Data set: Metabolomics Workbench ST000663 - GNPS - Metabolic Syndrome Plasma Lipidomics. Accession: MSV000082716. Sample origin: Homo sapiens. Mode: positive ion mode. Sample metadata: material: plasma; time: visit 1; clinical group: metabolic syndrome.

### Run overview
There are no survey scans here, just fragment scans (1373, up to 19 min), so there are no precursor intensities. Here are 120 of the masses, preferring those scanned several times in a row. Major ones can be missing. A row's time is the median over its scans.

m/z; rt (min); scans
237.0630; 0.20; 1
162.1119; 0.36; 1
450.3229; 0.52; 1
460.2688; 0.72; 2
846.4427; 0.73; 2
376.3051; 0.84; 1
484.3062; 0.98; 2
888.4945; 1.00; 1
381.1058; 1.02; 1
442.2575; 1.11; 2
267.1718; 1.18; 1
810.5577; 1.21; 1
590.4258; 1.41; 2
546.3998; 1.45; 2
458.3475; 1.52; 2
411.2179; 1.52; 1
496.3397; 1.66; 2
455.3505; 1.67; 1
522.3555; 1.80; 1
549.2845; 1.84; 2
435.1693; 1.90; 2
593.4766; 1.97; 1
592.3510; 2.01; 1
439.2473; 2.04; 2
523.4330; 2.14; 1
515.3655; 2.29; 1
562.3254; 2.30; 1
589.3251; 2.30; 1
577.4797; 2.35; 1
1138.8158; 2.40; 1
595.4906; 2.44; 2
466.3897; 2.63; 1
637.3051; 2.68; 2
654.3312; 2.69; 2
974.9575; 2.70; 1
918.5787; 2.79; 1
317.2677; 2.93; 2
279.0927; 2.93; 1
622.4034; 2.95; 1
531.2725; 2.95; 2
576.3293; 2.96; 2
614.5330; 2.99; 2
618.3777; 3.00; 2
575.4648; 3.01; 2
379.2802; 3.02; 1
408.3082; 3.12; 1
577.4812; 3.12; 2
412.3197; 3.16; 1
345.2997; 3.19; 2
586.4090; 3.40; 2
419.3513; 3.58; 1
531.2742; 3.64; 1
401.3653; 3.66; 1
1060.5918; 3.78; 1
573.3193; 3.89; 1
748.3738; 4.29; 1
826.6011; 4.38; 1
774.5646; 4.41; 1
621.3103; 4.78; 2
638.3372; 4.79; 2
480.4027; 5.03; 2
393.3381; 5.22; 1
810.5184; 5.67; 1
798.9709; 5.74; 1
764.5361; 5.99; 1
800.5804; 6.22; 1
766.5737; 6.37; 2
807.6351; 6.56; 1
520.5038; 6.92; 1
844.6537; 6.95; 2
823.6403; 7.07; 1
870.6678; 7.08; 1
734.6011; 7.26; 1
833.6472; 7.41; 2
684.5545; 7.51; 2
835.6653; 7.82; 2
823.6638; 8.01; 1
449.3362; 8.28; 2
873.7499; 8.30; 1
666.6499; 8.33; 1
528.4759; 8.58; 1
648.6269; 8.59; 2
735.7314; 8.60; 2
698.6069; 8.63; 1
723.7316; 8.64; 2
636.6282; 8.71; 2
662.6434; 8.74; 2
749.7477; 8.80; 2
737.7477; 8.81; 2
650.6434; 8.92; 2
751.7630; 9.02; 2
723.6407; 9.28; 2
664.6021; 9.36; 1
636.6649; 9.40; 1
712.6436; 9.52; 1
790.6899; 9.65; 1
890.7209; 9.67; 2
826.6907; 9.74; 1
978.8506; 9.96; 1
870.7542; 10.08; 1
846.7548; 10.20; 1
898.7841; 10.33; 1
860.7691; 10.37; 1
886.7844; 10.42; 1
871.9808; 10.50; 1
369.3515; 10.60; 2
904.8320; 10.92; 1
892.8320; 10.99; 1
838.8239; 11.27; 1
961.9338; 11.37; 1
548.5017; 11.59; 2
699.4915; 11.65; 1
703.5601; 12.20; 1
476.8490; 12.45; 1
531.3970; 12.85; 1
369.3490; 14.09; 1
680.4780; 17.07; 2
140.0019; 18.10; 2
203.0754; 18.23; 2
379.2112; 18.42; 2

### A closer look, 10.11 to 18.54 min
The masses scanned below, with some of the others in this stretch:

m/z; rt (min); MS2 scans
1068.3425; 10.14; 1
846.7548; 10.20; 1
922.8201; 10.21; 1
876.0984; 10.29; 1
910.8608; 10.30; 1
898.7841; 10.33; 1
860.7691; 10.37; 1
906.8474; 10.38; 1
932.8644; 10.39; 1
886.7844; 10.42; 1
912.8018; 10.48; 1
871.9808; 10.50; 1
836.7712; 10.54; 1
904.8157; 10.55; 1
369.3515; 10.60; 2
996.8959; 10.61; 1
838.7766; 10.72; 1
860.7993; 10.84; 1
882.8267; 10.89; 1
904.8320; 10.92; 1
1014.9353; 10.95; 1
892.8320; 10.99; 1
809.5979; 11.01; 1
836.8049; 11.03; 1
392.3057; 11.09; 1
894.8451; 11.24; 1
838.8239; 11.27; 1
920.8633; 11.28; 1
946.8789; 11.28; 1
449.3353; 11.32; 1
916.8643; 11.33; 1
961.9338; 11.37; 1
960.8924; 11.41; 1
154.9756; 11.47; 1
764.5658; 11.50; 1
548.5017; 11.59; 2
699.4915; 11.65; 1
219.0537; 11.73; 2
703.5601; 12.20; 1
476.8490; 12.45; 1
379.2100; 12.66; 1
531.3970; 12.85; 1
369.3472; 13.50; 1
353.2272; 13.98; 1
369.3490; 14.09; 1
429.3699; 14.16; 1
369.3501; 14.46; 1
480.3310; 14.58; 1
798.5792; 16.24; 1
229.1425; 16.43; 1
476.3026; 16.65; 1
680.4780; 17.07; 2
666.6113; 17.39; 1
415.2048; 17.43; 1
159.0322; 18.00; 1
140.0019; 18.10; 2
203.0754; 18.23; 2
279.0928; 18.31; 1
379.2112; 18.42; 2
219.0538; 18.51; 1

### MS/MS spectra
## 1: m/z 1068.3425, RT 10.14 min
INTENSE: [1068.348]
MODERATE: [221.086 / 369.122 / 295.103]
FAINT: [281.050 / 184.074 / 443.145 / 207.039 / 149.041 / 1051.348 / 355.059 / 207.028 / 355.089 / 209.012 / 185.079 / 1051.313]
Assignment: Likely siloxane background ion. (p = 0.95)

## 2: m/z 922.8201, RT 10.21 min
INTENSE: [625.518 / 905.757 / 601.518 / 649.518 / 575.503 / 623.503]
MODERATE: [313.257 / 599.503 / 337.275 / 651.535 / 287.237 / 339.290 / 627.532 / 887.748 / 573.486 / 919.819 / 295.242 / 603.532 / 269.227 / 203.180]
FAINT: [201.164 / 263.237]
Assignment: Tentative composition C60H108NO5+. Another ion of the same compound would help confirm this. (p = 0.57)

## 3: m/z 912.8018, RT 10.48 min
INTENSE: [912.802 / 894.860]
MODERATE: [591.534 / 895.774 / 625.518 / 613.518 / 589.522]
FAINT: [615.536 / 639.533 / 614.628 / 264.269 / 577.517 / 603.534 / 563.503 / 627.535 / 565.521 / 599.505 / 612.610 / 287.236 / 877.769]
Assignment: Assigned ions: 895.774 C58H103O6+, 625.518 C41H69O4+, 613.518 C40H69O4+, 591.534 C38H71O4+. [M+NH4]+ of TG 55:5, C58H102O6 (rule-based lipid annotation). Only the total of carbons and double bonds is known.

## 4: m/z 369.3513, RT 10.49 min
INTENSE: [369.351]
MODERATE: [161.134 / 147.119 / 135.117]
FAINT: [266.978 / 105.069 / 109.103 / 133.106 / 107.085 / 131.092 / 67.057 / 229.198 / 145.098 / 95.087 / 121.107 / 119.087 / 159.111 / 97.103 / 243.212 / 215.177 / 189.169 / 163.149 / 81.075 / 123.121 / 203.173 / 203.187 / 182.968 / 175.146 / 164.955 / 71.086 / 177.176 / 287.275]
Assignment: Composition C27H45+; not identified further. This scan alone may not settle the call.

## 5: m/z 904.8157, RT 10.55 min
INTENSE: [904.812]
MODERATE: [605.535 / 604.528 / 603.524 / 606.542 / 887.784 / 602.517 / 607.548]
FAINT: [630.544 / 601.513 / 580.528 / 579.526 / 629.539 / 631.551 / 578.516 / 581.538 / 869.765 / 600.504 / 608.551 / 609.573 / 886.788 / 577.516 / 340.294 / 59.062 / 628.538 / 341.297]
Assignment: Precursor ion composition C60H106NO4+; no structure assigned.

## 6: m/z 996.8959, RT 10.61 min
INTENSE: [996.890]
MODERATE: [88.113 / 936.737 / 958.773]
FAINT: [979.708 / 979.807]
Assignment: Tentative composition C64H118NO6+. (p = 0.59)

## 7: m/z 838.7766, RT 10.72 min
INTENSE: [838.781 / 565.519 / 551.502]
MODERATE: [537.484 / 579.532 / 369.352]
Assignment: Fragment formulas: 579.532 C37H71O4+, 565.519 C36H69O4+, 551.502 C35H67O4+. Tentative composition C52H104NO6+.

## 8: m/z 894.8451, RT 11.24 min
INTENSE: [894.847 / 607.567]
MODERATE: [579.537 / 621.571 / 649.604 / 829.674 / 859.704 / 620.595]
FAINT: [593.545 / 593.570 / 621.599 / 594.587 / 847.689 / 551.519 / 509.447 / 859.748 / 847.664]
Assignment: Composition C56H112NO6+; not identified further. (p = 1.00) Class: Glycerolipids.

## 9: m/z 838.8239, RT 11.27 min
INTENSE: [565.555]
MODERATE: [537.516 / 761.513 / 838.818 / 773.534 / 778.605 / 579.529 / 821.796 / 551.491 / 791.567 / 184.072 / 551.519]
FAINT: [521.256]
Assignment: Composition C53H108NO5+; not identified further. (p = 0.99) Class: Glycerolipids.

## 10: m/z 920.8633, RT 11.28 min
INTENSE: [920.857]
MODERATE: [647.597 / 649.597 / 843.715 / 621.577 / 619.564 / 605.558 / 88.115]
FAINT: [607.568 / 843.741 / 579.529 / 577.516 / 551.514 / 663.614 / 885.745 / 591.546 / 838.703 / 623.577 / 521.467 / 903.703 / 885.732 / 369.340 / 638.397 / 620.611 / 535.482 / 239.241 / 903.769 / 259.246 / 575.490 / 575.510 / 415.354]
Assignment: Composition C58H114NO6+; not identified further. (p = 0.96) Class: Glycerolipids.

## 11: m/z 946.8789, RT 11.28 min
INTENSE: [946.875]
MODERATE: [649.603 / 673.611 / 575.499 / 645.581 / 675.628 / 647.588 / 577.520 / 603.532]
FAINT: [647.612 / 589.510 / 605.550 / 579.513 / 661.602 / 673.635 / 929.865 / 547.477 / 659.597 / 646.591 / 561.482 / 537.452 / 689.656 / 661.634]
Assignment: Composition C60H116NO6+; not identified further. (p = 1.00) Class: Glycerolipids.

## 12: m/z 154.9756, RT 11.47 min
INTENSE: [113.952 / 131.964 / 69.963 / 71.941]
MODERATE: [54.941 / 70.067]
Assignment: Likely inorganic or metal-containing ion. (p = 0.80)

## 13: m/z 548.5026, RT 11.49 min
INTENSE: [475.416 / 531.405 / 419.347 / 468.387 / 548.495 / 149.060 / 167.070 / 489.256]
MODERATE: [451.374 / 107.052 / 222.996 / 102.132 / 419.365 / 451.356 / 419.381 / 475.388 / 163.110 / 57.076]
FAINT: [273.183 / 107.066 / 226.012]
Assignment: Tentative composition C35H66NO3+. This scan alone may not settle the call. Some main peaks are unassigned, so the spectrum may be mixed.

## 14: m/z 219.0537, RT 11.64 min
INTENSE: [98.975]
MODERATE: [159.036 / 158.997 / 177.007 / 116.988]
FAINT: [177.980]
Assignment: Likely metal adduct ion. (p = 0.60)

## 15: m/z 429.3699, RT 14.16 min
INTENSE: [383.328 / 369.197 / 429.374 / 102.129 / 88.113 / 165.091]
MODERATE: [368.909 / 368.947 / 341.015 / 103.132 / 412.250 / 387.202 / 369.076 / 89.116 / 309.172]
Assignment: Neutral losses: C2H6O to 383.328. Fragments with one fitting formula: 102.129 C6H16N+.

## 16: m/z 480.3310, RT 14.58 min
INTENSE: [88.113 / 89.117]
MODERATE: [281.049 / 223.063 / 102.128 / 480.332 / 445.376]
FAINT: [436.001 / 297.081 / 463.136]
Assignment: Fragments with one fitting formula: 102.128 C6H16N+, 88.113 C5H14N+.

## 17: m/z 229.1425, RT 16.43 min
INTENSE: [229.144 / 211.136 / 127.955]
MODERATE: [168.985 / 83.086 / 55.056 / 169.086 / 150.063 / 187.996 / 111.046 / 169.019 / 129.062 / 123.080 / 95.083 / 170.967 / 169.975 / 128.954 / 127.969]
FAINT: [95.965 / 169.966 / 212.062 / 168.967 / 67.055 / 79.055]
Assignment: Neutral losses: C6H10O4 to 83.086. Tentative composition C12H21O4+. The call may need more than this one scan.

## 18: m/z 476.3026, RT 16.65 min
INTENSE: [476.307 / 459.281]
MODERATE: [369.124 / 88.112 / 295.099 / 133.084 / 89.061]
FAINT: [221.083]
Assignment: Fragments with one fitting formula: 89.061 C4H9O2+, 88.112 C5H14N+.

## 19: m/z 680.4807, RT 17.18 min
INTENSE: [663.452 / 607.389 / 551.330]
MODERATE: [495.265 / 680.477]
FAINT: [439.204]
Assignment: Neutral losses: NH3 to 663.452. Likely Tris(2,4-di-tert-butylphenyl)phosphate, CC(C)(C)c1ccc(OP(=O)(Oc2ccc(C(C)(C)C)cc2C(C)(C)C)Oc2ccc(C(C)(C)C)cc2C(C)(C)C)c(C(C)(C)C)c1 or a close isomer (C42H63O4P, [M+NH4]+). (p = 0.78). Class: Organic phosphoric acids and derivatives.
Ranked candidates for C42H63O4P [M+NH4]+:
Tris(2,4-di-tert-butylphenyl)phosphate, CC(C)(C)c1ccc(OP(=O)(Oc2ccc(C(C)(C)C)cc2C(C)(C)C)Oc2ccc(C(C)(C)C)cc2C(C)(C)C)c(C(C)(C)C)c1 36%
tris(3,5-ditert-butylphenyl) phosphate, CC(C)(C)c1cc(OP(=O)(Oc2cc(C(C)(C)C)cc(C(C)(C)C)c2)Oc2cc(C(C)(C)C)cc(C(C)(C)C)c2)cc(C(C)(C)C)c1 4%
something else 60%

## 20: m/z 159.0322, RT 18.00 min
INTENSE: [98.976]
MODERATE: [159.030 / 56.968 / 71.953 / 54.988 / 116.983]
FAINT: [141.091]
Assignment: Likely inorganic or metal-containing ion. (p = 0.80)

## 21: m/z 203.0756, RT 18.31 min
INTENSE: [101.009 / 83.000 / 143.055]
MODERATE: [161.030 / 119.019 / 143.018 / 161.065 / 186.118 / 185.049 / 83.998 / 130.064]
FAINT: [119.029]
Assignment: Neutral losses: C2H2O to 161.065, C3H6 to 161.030, C2H4O2 to 143.055.

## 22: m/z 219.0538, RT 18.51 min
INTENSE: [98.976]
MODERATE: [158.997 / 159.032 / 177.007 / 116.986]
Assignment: Likely metal adduct ion. (p = 0.60)

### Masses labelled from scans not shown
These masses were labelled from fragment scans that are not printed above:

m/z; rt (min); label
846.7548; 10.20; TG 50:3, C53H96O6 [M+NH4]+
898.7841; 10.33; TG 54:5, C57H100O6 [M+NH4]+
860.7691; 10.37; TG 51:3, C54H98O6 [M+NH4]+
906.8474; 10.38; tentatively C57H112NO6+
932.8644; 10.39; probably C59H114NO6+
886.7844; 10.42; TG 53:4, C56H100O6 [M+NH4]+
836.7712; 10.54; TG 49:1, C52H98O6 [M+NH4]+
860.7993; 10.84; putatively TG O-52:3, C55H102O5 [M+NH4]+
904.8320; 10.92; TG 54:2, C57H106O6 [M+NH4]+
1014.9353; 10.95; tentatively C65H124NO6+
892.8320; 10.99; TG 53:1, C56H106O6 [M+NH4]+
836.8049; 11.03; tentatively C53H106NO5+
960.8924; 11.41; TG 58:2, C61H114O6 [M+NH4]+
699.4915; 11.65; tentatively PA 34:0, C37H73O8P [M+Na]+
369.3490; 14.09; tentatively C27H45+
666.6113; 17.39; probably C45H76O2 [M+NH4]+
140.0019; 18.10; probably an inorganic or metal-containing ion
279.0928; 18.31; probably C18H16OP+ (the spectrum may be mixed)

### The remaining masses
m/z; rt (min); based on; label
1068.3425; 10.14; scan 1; probably a siloxane background ion
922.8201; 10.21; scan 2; tentatively C60H108NO5+
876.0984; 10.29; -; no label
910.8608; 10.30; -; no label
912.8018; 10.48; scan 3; TG 55:5, C58H102O6 [M+NH4]+
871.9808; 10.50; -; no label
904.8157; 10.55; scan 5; C60H106NO4+
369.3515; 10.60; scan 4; probably C27H45+
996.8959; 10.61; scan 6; tentatively C64H118NO6+
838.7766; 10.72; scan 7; tentatively C52H104NO6+
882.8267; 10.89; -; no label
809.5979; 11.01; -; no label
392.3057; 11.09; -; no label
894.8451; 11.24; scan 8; C56H112NO6+
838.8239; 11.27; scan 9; C53H108NO5+
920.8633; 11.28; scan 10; C58H114NO6+
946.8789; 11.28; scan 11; C60H116NO6+
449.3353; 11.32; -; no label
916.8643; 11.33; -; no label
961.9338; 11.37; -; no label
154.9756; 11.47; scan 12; probably an inorganic or metal-containing ion
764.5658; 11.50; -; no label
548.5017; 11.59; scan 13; tentatively C35H66NO3+ (the spectrum may be mixed)
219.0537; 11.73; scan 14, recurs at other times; probably a metal adduct ion (perhaps background, or a peak's tail)
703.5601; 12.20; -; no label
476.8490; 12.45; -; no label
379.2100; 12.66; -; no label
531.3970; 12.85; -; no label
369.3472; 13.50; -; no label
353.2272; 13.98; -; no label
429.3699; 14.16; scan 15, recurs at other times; no label (perhaps background, or a peak's tail)
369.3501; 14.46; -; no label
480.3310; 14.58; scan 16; no label
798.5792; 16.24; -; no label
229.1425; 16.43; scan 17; tentatively C12H21O4+
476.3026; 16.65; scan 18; no label
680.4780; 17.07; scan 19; likely Tris(2,4-di-tert-butylphenyl)phosphate or an isomer, C42H63O4P [M+NH4]+, usually a lab contaminant
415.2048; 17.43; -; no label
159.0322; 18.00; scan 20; probably an inorganic or metal-containing ion
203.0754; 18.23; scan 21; no label
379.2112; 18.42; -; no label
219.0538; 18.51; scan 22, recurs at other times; probably a metal adduct ion (perhaps background, or a peak's tail)